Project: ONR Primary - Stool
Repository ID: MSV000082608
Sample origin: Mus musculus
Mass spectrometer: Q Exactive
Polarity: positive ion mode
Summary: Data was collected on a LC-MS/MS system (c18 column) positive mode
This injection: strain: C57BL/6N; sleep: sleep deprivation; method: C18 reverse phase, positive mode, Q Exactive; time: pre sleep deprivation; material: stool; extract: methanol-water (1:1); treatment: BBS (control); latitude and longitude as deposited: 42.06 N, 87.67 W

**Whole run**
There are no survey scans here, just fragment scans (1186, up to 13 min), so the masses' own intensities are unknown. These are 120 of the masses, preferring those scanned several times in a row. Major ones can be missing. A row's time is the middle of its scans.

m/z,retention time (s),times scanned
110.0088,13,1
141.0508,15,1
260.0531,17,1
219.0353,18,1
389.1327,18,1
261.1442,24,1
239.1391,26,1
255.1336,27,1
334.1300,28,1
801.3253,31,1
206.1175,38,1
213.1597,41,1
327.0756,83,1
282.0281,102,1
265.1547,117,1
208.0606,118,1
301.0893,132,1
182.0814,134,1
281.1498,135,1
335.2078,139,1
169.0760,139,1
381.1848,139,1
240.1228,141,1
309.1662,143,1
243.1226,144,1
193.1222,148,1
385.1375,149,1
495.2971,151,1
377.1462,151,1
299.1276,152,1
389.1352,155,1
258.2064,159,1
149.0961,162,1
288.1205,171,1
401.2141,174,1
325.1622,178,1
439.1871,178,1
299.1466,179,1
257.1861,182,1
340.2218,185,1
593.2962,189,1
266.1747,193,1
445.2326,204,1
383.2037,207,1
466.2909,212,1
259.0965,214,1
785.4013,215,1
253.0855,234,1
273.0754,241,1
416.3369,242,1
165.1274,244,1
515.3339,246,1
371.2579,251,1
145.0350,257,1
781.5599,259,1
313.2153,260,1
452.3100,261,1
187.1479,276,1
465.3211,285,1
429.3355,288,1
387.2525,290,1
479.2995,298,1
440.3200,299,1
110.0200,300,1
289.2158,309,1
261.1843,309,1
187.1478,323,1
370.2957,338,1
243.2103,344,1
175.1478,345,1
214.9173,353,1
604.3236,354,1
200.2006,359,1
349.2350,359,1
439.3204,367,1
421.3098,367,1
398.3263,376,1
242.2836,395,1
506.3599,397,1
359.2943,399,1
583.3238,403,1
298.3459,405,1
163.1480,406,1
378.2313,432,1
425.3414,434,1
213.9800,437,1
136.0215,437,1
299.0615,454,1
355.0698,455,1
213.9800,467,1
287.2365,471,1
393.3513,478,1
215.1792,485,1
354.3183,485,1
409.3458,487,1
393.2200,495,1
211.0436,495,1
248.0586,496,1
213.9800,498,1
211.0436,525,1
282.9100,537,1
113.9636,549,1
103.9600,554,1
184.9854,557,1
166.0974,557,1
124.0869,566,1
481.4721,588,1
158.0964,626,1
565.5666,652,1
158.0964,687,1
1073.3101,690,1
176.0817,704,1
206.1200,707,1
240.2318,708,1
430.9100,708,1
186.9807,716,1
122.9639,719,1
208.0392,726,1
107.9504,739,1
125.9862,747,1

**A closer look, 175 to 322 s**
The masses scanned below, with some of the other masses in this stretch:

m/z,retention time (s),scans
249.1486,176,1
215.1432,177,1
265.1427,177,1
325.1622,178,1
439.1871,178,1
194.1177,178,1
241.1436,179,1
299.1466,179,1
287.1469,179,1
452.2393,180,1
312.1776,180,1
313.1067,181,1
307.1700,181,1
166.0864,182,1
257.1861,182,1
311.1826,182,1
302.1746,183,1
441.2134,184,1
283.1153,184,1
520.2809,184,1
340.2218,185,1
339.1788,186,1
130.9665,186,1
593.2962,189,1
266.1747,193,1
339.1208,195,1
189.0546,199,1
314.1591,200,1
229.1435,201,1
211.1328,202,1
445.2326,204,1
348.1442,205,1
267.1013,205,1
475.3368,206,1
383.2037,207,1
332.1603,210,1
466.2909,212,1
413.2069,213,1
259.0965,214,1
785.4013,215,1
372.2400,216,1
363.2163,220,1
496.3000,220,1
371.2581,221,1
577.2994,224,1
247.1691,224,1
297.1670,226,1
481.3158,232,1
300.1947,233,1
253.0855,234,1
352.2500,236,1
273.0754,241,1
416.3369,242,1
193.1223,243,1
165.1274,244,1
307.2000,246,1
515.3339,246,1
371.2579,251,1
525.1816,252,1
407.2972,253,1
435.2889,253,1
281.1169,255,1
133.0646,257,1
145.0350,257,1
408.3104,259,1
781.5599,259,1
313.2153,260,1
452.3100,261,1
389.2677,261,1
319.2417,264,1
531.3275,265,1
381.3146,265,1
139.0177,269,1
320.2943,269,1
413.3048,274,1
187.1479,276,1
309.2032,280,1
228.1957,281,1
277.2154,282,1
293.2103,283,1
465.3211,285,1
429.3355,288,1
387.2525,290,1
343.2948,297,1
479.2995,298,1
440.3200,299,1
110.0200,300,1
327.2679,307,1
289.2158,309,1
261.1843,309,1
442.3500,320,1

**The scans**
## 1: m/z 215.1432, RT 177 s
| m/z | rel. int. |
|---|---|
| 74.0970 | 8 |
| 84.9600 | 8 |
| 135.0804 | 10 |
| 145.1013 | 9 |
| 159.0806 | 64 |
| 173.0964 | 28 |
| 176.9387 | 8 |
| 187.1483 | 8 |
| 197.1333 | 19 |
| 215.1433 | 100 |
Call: The ion is C15H19O+.
Peak formulas, by exact mass:
- 135.0804: C9H11O+ (loss of C6H8)
- 145.1013: C11H13+ (loss of C4H6O)
- 159.0806: C11H11O+ (loss of C4H8)
- 173.0964: C12H13O+ (loss of C3H6)
- 187.1483: C14H19+ (loss of CO)
- 197.1333: C15H17+ (loss of H2O)
- 215.1433: C15H19O+ (precursor)

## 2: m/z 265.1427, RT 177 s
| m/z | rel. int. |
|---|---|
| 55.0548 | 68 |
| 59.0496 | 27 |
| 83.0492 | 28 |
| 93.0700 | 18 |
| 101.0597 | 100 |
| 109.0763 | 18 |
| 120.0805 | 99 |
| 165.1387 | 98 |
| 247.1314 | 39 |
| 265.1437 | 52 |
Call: Losses from the precursor: H2O to 247.1314. Low-mass fragments fit 120.0805 C8H10N+, 109.0763 C6H9N2+, 101.0597 C5H9O2+, 93.0700 C7H9+, 83.0492 C5H7O+, 59.0496 C3H7O+, 55.0548 C4H7+. Possible markers: 120.0805 (phenylalanine immonium).

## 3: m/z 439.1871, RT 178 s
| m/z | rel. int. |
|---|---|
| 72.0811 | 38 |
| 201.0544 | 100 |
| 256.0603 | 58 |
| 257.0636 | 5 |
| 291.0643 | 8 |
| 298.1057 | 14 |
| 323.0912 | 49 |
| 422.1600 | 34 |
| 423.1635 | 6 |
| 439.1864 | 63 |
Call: Likely formula C24H26N2O6 ([M+H]+, ion C24H27N2O6+).
Peak formulas, by exact mass:
- 72.0811: C4H10N+
- 201.0544: C12H9O3+
- 256.0603: C14H10NO4+
- 291.0643: C18H11O4+
- 323.0912: C19H15O5+
- 422.1600: C24H24NO6+ (loss of NH3)
- 439.1864: C24H27N2O6+ (precursor)

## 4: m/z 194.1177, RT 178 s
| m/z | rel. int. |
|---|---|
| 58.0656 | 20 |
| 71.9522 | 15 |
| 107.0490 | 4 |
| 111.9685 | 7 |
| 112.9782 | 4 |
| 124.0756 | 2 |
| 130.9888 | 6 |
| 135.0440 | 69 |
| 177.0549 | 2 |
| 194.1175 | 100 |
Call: Likely formula C11H16NO2 ([M]+, ion C11H16NO2+).
Possible structures for C11H16NO2 [M]+ (probability):
- 0.48 (4-carboxyphenyl)methyl-trimethylazanium, C[N+](C)(C)Cc1ccc(C(=O)O)cc1
- 0.03 (3-carboxyphenyl)methyl-trimethylazanium, C[N+](C)(C)Cc1cccc(C(=O)O)c1
- 0.49 other
Peak formulas, by exact mass:
- 58.0656: C3H8N+
- 107.0490: C7H7O+ (loss of C4H9NO)
- 135.0440: C8H7O2+ (loss of C3H9N)
- 194.1175: C11H16NO2+ (precursor)

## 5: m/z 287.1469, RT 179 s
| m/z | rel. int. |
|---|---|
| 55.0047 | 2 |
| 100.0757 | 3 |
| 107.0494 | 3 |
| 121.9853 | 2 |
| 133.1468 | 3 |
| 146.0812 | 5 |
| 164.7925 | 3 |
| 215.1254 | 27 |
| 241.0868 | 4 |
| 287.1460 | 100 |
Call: Low-mass fragments fit 107.0494 C7H7O+, 100.0757 C5H10NO+.

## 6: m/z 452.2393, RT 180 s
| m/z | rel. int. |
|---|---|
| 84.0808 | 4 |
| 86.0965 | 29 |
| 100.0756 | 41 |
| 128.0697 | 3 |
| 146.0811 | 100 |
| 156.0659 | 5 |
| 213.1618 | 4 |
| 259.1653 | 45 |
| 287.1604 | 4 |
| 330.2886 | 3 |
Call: Likely formula C22H33N3O7 ([M+H]+, ion C22H34N3O7+).
Peak formulas, by exact mass:
- 84.0808: C5H10N+
- 86.0965: C5H12N+
- 100.0756: C5H10NO+
- 146.0811: C6H12NO3+
- 156.0659: C7H10NO3+
- 259.1653: C12H23N2O4+

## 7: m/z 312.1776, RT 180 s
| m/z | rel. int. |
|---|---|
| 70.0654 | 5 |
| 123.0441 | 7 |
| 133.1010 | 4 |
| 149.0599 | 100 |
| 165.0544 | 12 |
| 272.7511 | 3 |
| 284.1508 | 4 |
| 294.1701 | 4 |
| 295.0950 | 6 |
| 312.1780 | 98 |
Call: Ion formula probably C14H27NNaO5+. Another ion of the same compound would help confirm this.
Peak formulas, by exact mass:
- 70.0654: C4H8N+
- 123.0441: C7H7O2+
- 133.1010: C10H13+
- 149.0599: C9H9O2+
- 165.0544: C9H9O3+
- 312.1780: C14H27NNaO5+ (precursor)

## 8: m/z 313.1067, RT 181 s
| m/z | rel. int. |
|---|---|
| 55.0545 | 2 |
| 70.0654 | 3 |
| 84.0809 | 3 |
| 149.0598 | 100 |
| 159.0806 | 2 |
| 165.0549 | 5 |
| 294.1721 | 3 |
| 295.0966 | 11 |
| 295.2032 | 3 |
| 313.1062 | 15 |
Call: Likely formula C18H16O5 ([M+H]+, ion C18H17O5+).
Peak formulas, by exact mass:
- 149.0598: C9H9O2+
- 165.0549: C9H9O3+
- 295.0966: C18H15O4+ (loss of H2O)
- 313.1062: C18H17O5+ (precursor)

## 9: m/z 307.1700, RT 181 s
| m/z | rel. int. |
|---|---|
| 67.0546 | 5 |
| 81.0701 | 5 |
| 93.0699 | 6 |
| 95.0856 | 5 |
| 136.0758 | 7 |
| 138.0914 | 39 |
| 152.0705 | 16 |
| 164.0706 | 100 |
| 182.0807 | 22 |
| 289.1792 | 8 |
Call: Low-mass fragments fit 93.0699 C7H9+, 81.0701 C6H9+.

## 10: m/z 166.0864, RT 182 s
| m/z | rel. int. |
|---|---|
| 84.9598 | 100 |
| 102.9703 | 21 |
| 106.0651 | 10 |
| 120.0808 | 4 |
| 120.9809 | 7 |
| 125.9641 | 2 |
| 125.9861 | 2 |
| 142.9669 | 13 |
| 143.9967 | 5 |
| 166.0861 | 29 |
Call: The ion is C9H12NO2+. Much of the strong signal is not assigned to this ion.

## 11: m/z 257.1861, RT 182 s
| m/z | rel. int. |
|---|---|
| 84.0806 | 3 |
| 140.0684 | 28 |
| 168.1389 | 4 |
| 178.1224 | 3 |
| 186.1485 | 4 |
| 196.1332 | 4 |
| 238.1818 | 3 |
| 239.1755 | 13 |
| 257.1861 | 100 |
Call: Ion formula probably C13H25N2O3+. This scan alone may not settle the call.

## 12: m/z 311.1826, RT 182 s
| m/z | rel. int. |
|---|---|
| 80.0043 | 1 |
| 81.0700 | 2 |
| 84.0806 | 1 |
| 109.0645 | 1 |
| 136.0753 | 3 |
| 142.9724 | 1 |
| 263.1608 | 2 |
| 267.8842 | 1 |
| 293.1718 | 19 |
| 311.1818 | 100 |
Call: Ion formula probably C15H28NaO5+.
Peak formulas, by exact mass:
- 81.0700: C6H9+
- 109.0645: C7H9O+
- 263.1608: C14H24NaO3+ (loss of CH4O2)
- 293.1718: C15H26NaO4+ (loss of H2O)
- 311.1818: C15H28NaO5+ (precursor)

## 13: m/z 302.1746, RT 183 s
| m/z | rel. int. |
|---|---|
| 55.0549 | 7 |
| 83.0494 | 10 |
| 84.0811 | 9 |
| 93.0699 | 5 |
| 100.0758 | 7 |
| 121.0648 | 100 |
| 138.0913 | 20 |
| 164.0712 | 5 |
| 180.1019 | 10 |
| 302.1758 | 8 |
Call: The ion is C18H24NO3+.
Peak formulas, by exact mass:
- 55.0549: C4H7+
- 83.0494: C5H7O+
- 84.0811: C5H10N+
- 93.0699: C7H9+
- 100.0758: C5H10NO+
- 121.0648: C8H9O+
- 138.0913: C8H12NO+
- 164.0712: C9H10NO2+
- 180.1019: C10H14NO2+
- 302.1758: C18H24NO3+ (precursor)

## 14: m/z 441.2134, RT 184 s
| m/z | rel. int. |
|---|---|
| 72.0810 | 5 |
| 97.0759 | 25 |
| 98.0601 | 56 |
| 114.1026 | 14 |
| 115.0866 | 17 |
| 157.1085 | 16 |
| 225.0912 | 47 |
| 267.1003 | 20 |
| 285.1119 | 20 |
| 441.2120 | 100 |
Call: Likely formula C23H28N4O5 ([M+H]+, ion C23H29N4O5+).
Possible structures for C23H28N4O5 [M+H]+ (probability):
- 0.13 N=C(N)NCCCCNC(=O)C1c2cc(CCC(=O)O)ccc2OC1c1ccc(O)cc1 (in silico)
- 0.03 N=C(N)NCCCCNC(=O)C1C(c2ccc(O)cc2)C(C(=O)O)C1c1ccc(O)cc1 (in silico)
- 0.84 other
Peak formulas, by exact mass:
- 72.0810: C4H10N+
- 97.0759: C5H9N2+
- 98.0601: C5H8NO+
- 114.1026: C5H12N3+
- 115.0866: C5H11N2O+
- 157.1085: C6H13N4O+
- 225.0912: C15H13O2+
- 285.1119: C17H17O4+
- 441.2120: C23H29N4O5+ (precursor)

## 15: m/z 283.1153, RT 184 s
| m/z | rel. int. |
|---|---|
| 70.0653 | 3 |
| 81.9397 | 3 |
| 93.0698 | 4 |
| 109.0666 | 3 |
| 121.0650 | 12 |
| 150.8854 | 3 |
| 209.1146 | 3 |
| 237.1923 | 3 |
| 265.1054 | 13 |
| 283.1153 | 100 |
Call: Losses from the precursor: H2O to 265.1054, C2H2O3 to 209.1146. Low-mass fragments fit 121.0650 C8H9O+, 93.0698 C7H9+, 70.0653 C4H8N+. Possible markers: 70.0653 (proline immonium).

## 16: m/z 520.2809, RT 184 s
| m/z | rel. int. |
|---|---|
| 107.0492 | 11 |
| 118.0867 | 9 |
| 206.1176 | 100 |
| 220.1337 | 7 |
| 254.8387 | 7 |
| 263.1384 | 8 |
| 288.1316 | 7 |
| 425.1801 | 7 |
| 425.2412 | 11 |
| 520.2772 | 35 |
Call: Ion formula probably C30H38N3O5+. This scan alone may not settle the call.
Peak formulas, by exact mass:
- 107.0492: C7H7O+
- 118.0867: C5H12NO2+
- 206.1176: C12H16NO2+
- 220.1337: C13H18NO2+
- 263.1384: C14H19N2O3+
- 520.2772: C30H38N3O5+ (precursor)

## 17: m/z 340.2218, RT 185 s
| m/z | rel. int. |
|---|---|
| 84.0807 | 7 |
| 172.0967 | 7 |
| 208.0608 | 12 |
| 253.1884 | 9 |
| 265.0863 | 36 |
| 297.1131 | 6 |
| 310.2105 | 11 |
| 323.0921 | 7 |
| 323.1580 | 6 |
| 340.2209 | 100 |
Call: Losses from the precursor: CH2O to 310.2105. Low-mass fragments fit 172.0967 C8H14NO3+, 84.0807 C5H10N+. Possible markers: 84.0807 (lysine or pipecolate immonium).

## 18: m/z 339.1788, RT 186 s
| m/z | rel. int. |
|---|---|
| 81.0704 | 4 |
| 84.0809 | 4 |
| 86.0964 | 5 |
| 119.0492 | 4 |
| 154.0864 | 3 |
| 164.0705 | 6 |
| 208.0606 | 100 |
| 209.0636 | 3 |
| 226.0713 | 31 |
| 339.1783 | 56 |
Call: Low-mass fragments fit 86.0964 C5H12N+. Formula candidates: C12H28N4O5P+ 0.25.

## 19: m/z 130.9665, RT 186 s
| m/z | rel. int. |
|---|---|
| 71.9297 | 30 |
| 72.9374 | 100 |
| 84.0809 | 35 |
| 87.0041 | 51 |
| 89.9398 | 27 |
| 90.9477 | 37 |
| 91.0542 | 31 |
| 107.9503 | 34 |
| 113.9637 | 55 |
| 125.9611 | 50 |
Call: Reads as iron adduct ion (FeC2H5NO2+).

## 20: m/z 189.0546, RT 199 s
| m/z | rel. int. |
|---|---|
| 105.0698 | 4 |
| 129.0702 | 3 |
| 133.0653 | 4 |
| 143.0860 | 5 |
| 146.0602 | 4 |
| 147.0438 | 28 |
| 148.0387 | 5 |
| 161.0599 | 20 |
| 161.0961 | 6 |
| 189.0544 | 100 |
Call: The ion is C11H9O3+.
Peak formulas, by exact mass:
- 105.0698: C8H9+ (loss of C3O3)
- 133.0653: C9H9O+ (loss of C2O2)
- 147.0438: C9H7O2+ (loss of C2H2O)
- 161.0599: C10H9O2+ (loss of CO)
- 189.0544: C11H9O3+ (precursor)

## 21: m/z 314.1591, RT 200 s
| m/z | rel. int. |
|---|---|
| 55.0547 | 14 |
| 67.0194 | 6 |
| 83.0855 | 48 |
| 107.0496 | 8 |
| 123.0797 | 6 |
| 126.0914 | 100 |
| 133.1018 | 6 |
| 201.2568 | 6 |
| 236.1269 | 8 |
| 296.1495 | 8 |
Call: The ion is C15H24NO6+.
Peak formulas, by exact mass:
- 55.0547: C4H7+
- 83.0855: C6H11+
- 107.0496: C7H7O+
- 123.0797: C8H11O+
- 126.0914: C7H12NO+
- 133.1018: C10H13+
- 296.1495: C15H22NO5+ (loss of H2O)

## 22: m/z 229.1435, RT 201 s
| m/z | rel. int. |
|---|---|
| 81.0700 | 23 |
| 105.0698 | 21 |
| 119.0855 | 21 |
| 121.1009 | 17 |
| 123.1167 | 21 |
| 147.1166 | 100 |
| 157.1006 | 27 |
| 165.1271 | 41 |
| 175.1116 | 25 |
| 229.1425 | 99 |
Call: Probably FA 12:2;O2, C12H20O4, as [M+H]+.
Peak formulas, by exact mass:
- 81.0700: C6H9+
- 105.0698: C8H9+
- 119.0855: C9H11+
- 121.1009: C9H13+
- 123.1167: C9H15+
- 147.1166: C11H15+
- 157.1006: C12H13+
- 165.1271: C11H17O+ (loss of CH2O2 + H2O)
- 175.1116: C12H15O+ (loss of 3 H2O)
- 229.1425: C12H21O4+ (precursor)

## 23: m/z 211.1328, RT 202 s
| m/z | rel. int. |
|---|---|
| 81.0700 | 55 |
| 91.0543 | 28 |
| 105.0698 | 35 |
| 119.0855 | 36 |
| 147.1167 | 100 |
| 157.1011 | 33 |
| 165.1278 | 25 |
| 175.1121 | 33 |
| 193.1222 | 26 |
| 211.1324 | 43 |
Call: Appears at about the same time as scan 22, and together they fit one molecule, C12H20O4, as [M+H]+ there and [M+H-H2O]+ here. A weak lead: FA 12:2;O2, C12H20O4, [M+H-H2O]+.
Peak formulas, by exact mass:
- 81.0700: C6H9+
- 91.0543: C7H7+
- 105.0698: C8H9+
- 119.0855: C9H11+ (loss of C3H8O3)
- 147.1167: C11H15+ (loss of CH2O2 + H2O)
- 157.1011: C12H13+ (loss of 3 H2O)
- 165.1278: C11H17O+ (loss of CH2O2)
- 175.1121: C12H15O+ (loss of 2 H2O)
- 193.1222: C12H17O2+ (loss of H2O)
- 211.1324: C12H19O3+ (precursor)

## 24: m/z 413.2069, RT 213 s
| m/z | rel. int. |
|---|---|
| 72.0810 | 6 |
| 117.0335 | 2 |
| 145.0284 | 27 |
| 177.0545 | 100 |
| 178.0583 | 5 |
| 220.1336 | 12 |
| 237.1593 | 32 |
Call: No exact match. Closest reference: Diferuloyl putrescine, COc1cc(C=CC(=O)NCCCCNC(=O)C=Cc2ccc(O)c(OC)c2)ccc1O ([M+H]+ 441.2020), shifted by -27.9949 (-CO). Ion C23H29N2O5+, neutral C23H28N2O5. The link is tentative.
Peak formulas, by exact mass:
- 117.0335: C8H5O+
- 145.0284: C9H5O2+
- 177.0545: C10H9O3+
- 220.1336: C13H18NO2+
- 237.1593: C13H21N2O2+

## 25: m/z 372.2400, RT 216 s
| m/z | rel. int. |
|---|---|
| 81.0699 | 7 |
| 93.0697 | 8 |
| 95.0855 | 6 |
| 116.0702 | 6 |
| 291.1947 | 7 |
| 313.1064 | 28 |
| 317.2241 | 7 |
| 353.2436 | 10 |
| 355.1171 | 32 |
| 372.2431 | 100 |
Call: Low-mass fragments fit 116.0702 C5H10NO2+, 95.0855 C7H11+, 93.0697 C7H9+, 81.0699 C6H9+.

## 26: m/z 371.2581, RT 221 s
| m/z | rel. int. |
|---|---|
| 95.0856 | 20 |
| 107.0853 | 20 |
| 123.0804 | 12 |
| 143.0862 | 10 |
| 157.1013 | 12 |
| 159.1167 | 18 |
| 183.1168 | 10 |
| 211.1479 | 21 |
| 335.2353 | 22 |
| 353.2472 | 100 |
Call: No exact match. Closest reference: cholic acid, CC(CCC(=O)O)C1CCC2C3C(O)CC4CC(O)CCC4(C)C3CC(O)C12C ([M+H-2H2O]+ 373.2737), shifted by -2.0157 (-H2). That gives C24H35O3+. The formula is firmer than the structure.
Peak formulas, by exact mass:
- 95.0856: C7H11+
- 107.0853: C8H11+
- 143.0862: C11H11+
- 157.1013: C12H13+
- 159.1167: C12H15+
- 183.1168: C14H15+
- 211.1479: C16H19+
- 335.2353: C24H31O+ (loss of 2 H2O)
- 353.2472: C24H33O2+ (loss of H2O)

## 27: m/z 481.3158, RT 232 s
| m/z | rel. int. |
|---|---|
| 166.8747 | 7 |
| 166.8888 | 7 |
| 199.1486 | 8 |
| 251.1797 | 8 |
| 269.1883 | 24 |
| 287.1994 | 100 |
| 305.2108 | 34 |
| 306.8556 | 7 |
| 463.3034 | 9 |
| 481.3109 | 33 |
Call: Likely formula C27H44O7 ([M+H]+, ion C27H45O7+).
Peak formulas, by exact mass:
- 199.1486: C15H19+
- 251.1797: C19H23+
- 287.1994: C19H27O2+
- 305.2108: C19H29O3+
- 463.3034: C27H43O6+ (loss of H2O)
- 481.3109: C27H45O7+ (precursor)

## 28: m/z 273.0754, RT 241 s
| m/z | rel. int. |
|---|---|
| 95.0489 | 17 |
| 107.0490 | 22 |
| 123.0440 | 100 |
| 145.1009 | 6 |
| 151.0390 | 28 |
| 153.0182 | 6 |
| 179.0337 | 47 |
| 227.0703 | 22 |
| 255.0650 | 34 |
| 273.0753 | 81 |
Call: Likely formula C15H12O5 ([M+H]+, ion C15H13O5+).
Possible structures for C15H12O5 [M+H]+ (probability):
- 0.52 BIDD:ER0071, O=C1c2c(O)cc(O)cc2OCC1c1ccc(O)cc1
- 0.18 6-Hydroxydihydrodaidzein, O=C1c2cc(O)c(O)cc2OCC1c1ccc(O)cc1
- 0.05 8-Hydroxydihydrodaidzein, O=C1c2ccc(O)c(O)c2OCC1c1ccc(O)cc1
- 0.04 7,8-dihydroxy-3-(4-hydroxyphenyl)-3,4-dihydrochromen-2-one, O=C1Oc2c(ccc(O)c2O)CC1c1ccc(O)cc1
- 0.21 other
Peak formulas, by exact mass:
- 95.0489: C6H7O+
- 107.0490: C7H7O+
- 123.0440: C7H7O2+
- 151.0390: C8H7O3+
- 153.0182: C7H5O4+
- 179.0337: C9H7O4+ (loss of C6H6O)
- 227.0703: C14H11O3+ (loss of CH2O2)
- 255.0650: C15H11O4+ (loss of H2O)
- 273.0753: C15H13O5+ (precursor)

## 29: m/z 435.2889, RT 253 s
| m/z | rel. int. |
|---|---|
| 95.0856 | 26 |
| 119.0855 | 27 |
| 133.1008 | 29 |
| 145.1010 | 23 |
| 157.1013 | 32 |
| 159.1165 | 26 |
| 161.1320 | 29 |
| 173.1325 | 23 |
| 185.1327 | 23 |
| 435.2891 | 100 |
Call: Precursor ion composition C29H39O3+; no structure assigned.
Peak formulas, by exact mass:
- 95.0856: C7H11+
- 119.0855: C9H11+
- 133.1008: C10H13+
- 145.1010: C11H13+
- 157.1013: C12H13+
- 159.1165: C12H15+
- 161.1320: C12H17+
- 173.1325: C13H17+
- 185.1327: C14H17+
- 435.2891: C29H39O3+ (precursor)

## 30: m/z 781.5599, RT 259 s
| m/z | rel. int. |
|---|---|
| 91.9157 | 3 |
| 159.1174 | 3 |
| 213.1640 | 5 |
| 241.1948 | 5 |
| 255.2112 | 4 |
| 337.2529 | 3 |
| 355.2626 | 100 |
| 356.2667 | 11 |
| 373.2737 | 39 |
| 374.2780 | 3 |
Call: The ion is C48H77O8+. This scan alone may not settle the call.
Peak formulas, by exact mass:
- 213.1640: C16H21+
- 241.1948: C18H25+
- 355.2626: C24H35O2+
- 373.2737: C24H37O3+

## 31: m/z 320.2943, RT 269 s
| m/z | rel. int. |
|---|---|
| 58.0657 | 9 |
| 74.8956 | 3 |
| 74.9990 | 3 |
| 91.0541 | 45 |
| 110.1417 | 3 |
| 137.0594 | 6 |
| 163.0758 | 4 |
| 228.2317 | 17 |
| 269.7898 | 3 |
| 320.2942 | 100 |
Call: Likely formula C21H38NO ([M]+, ion C21H38NO+).
Possible structures for C21H38NO [M]+ (probability):
- 0.48 benzyl-(12-hydroxydodecyl)-dimethylazanium, C[N+](C)(CCCCCCCCCCCCO)Cc1ccccc1
- 0.12 benzyl-(2-hydroxydodecyl)-dimethylazanium, CCCCCCCCCCC(O)C[N+](C)(C)Cc1ccccc1
- 0.10 benzyl-(11-hydroxydodecyl)-dimethylazanium, CC(O)CCCCCCCCCC[N+](C)(C)Cc1ccccc1
- 0.30 other
Peak formulas, by exact mass:
- 58.0657: C3H8N+
- 91.0541: C7H7+
- 228.2317: C14H30NO+ (loss of C7H8)
- 320.2942: C21H38NO+ (precursor)

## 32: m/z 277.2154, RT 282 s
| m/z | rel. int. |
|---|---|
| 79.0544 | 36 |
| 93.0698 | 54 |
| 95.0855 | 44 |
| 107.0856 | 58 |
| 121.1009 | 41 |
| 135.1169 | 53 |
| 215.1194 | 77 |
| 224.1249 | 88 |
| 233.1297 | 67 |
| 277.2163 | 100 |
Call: The ion is C18H29O2+.
Peak formulas, by exact mass:
- 79.0544: C6H7+
- 93.0698: C7H9+
- 95.0855: C7H11+
- 107.0856: C8H11+
- 121.1009: C9H13+
- 135.1169: C10H15+
- 277.2163: C18H29O2+ (precursor)

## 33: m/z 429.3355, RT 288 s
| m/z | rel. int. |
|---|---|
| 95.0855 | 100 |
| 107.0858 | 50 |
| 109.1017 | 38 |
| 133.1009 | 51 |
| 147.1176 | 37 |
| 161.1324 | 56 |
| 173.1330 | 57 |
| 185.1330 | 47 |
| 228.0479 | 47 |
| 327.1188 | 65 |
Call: The ion is C28H45O3+.
Possible structures for C28H44O3 [M+H]+ (probability):
- 0.10 CC(C)C1=C2C3CCC4C(C)(CCC5C(C)C(O)CCC54C)C3CCC2(CO)CC1=O
- 0.90 other
Peak formulas, by exact mass:
- 95.0855: C7H11+
- 107.0858: C8H11+
- 109.1017: C8H13+
- 133.1009: C10H13+
- 147.1176: C11H15+
- 161.1324: C12H17+
- 173.1330: C13H17+
- 185.1330: C14H17+

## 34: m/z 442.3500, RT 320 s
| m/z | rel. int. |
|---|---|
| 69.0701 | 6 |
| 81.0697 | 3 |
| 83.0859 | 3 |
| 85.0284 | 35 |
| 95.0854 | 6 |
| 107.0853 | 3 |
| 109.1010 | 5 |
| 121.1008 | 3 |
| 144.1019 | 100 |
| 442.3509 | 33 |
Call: Lipid CAR 18:1;O (C25H47NO5, [M+H]+); chains and positions are not fixed.
Peak formulas, by exact mass:
- 69.0701: C5H9+
- 85.0284: C4H5O2+
- 95.0854: C7H11+
- 109.1010: C8H13+
- 144.1019: C7H14NO2+
- 442.3509: C25H48NO5+ (precursor)

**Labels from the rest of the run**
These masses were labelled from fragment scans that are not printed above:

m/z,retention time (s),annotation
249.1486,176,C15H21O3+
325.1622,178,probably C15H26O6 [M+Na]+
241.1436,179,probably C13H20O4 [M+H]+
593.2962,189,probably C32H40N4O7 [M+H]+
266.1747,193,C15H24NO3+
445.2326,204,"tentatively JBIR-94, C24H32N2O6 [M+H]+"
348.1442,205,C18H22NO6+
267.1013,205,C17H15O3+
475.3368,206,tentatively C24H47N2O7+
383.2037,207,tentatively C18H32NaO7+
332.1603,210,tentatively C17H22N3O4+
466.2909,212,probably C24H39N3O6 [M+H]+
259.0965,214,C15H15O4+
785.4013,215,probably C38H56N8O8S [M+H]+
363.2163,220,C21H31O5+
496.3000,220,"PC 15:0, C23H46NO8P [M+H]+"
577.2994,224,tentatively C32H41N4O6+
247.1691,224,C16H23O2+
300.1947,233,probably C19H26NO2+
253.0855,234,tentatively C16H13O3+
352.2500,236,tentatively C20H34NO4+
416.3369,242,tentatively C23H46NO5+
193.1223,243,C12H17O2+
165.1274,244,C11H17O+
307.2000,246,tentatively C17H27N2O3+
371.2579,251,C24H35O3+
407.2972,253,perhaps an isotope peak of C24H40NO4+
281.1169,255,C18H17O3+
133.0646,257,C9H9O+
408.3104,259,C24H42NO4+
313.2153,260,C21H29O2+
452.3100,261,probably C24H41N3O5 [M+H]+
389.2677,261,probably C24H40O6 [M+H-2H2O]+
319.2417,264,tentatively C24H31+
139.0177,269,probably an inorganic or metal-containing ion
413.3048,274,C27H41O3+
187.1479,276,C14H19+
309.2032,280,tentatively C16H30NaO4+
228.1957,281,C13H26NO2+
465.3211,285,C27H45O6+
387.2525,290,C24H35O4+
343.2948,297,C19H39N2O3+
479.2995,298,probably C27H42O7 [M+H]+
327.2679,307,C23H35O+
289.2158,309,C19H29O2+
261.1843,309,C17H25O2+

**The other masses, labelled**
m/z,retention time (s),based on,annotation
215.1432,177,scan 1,C15H19O+
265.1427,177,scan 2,unknown
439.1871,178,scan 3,probably C24H26N2O6 [M+H]+
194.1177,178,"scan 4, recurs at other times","probably C11H16NO2 [M]+ (perhaps background, or a peak's tail)"
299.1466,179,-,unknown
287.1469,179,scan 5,unknown
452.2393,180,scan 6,probably C22H33N3O7 [M+H]+
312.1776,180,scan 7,tentatively C14H27NNaO5+
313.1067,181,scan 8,probably C18H16O5 [M+H]+
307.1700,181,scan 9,unknown
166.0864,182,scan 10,probably C9H12NO2+ (the spectrum may be mixed)
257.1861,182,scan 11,tentatively C13H25N2O3+
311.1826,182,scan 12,tentatively C15H28NaO5+
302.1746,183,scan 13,C18H24NO3+
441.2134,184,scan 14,probably C23H28N4O5 [M+H]+
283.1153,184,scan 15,unknown
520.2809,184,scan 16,tentatively C30H38N3O5+
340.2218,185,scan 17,unknown
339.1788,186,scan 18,unknown
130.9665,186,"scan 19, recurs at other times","probably an iron adduct ion (perhaps background, or a peak's tail)"
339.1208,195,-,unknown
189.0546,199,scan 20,C11H9O3+
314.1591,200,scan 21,C15H24NO6+
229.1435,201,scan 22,"likely FA 12:2;O2, C12H20O4 [M+H]+"
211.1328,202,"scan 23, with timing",probably [M+H-H2O]+ of the molecule that gives 229.1435 (likely FA 12:2;O2)
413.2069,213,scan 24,probably C23H28N2O5 [M+H]+
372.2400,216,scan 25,unknown
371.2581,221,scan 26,C24H35O3+
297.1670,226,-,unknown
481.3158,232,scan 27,probably C27H44O7 [M+H]+
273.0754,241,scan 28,probably C15H12O5 [M+H]+
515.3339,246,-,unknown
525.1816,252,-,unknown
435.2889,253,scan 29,C29H39O3+
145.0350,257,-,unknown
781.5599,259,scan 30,probably C48H77O8+
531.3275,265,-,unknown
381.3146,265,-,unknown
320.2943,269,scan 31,probably C21H38NO [M]+
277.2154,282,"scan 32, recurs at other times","C18H29O2+ (perhaps background, or a peak's tail)"
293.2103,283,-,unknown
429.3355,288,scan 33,C28H45O3+
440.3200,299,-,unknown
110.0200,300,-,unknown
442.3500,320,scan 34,"CAR 18:1;O, C25H47NO5 [M+H]+"

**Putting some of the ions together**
- At 201 s, 2 masses probably come from one molecule, likely FA 12:2;O2 (C12H20O4): 229.1435 [M+H]+ and 211.1328 [M+H-H2O]+.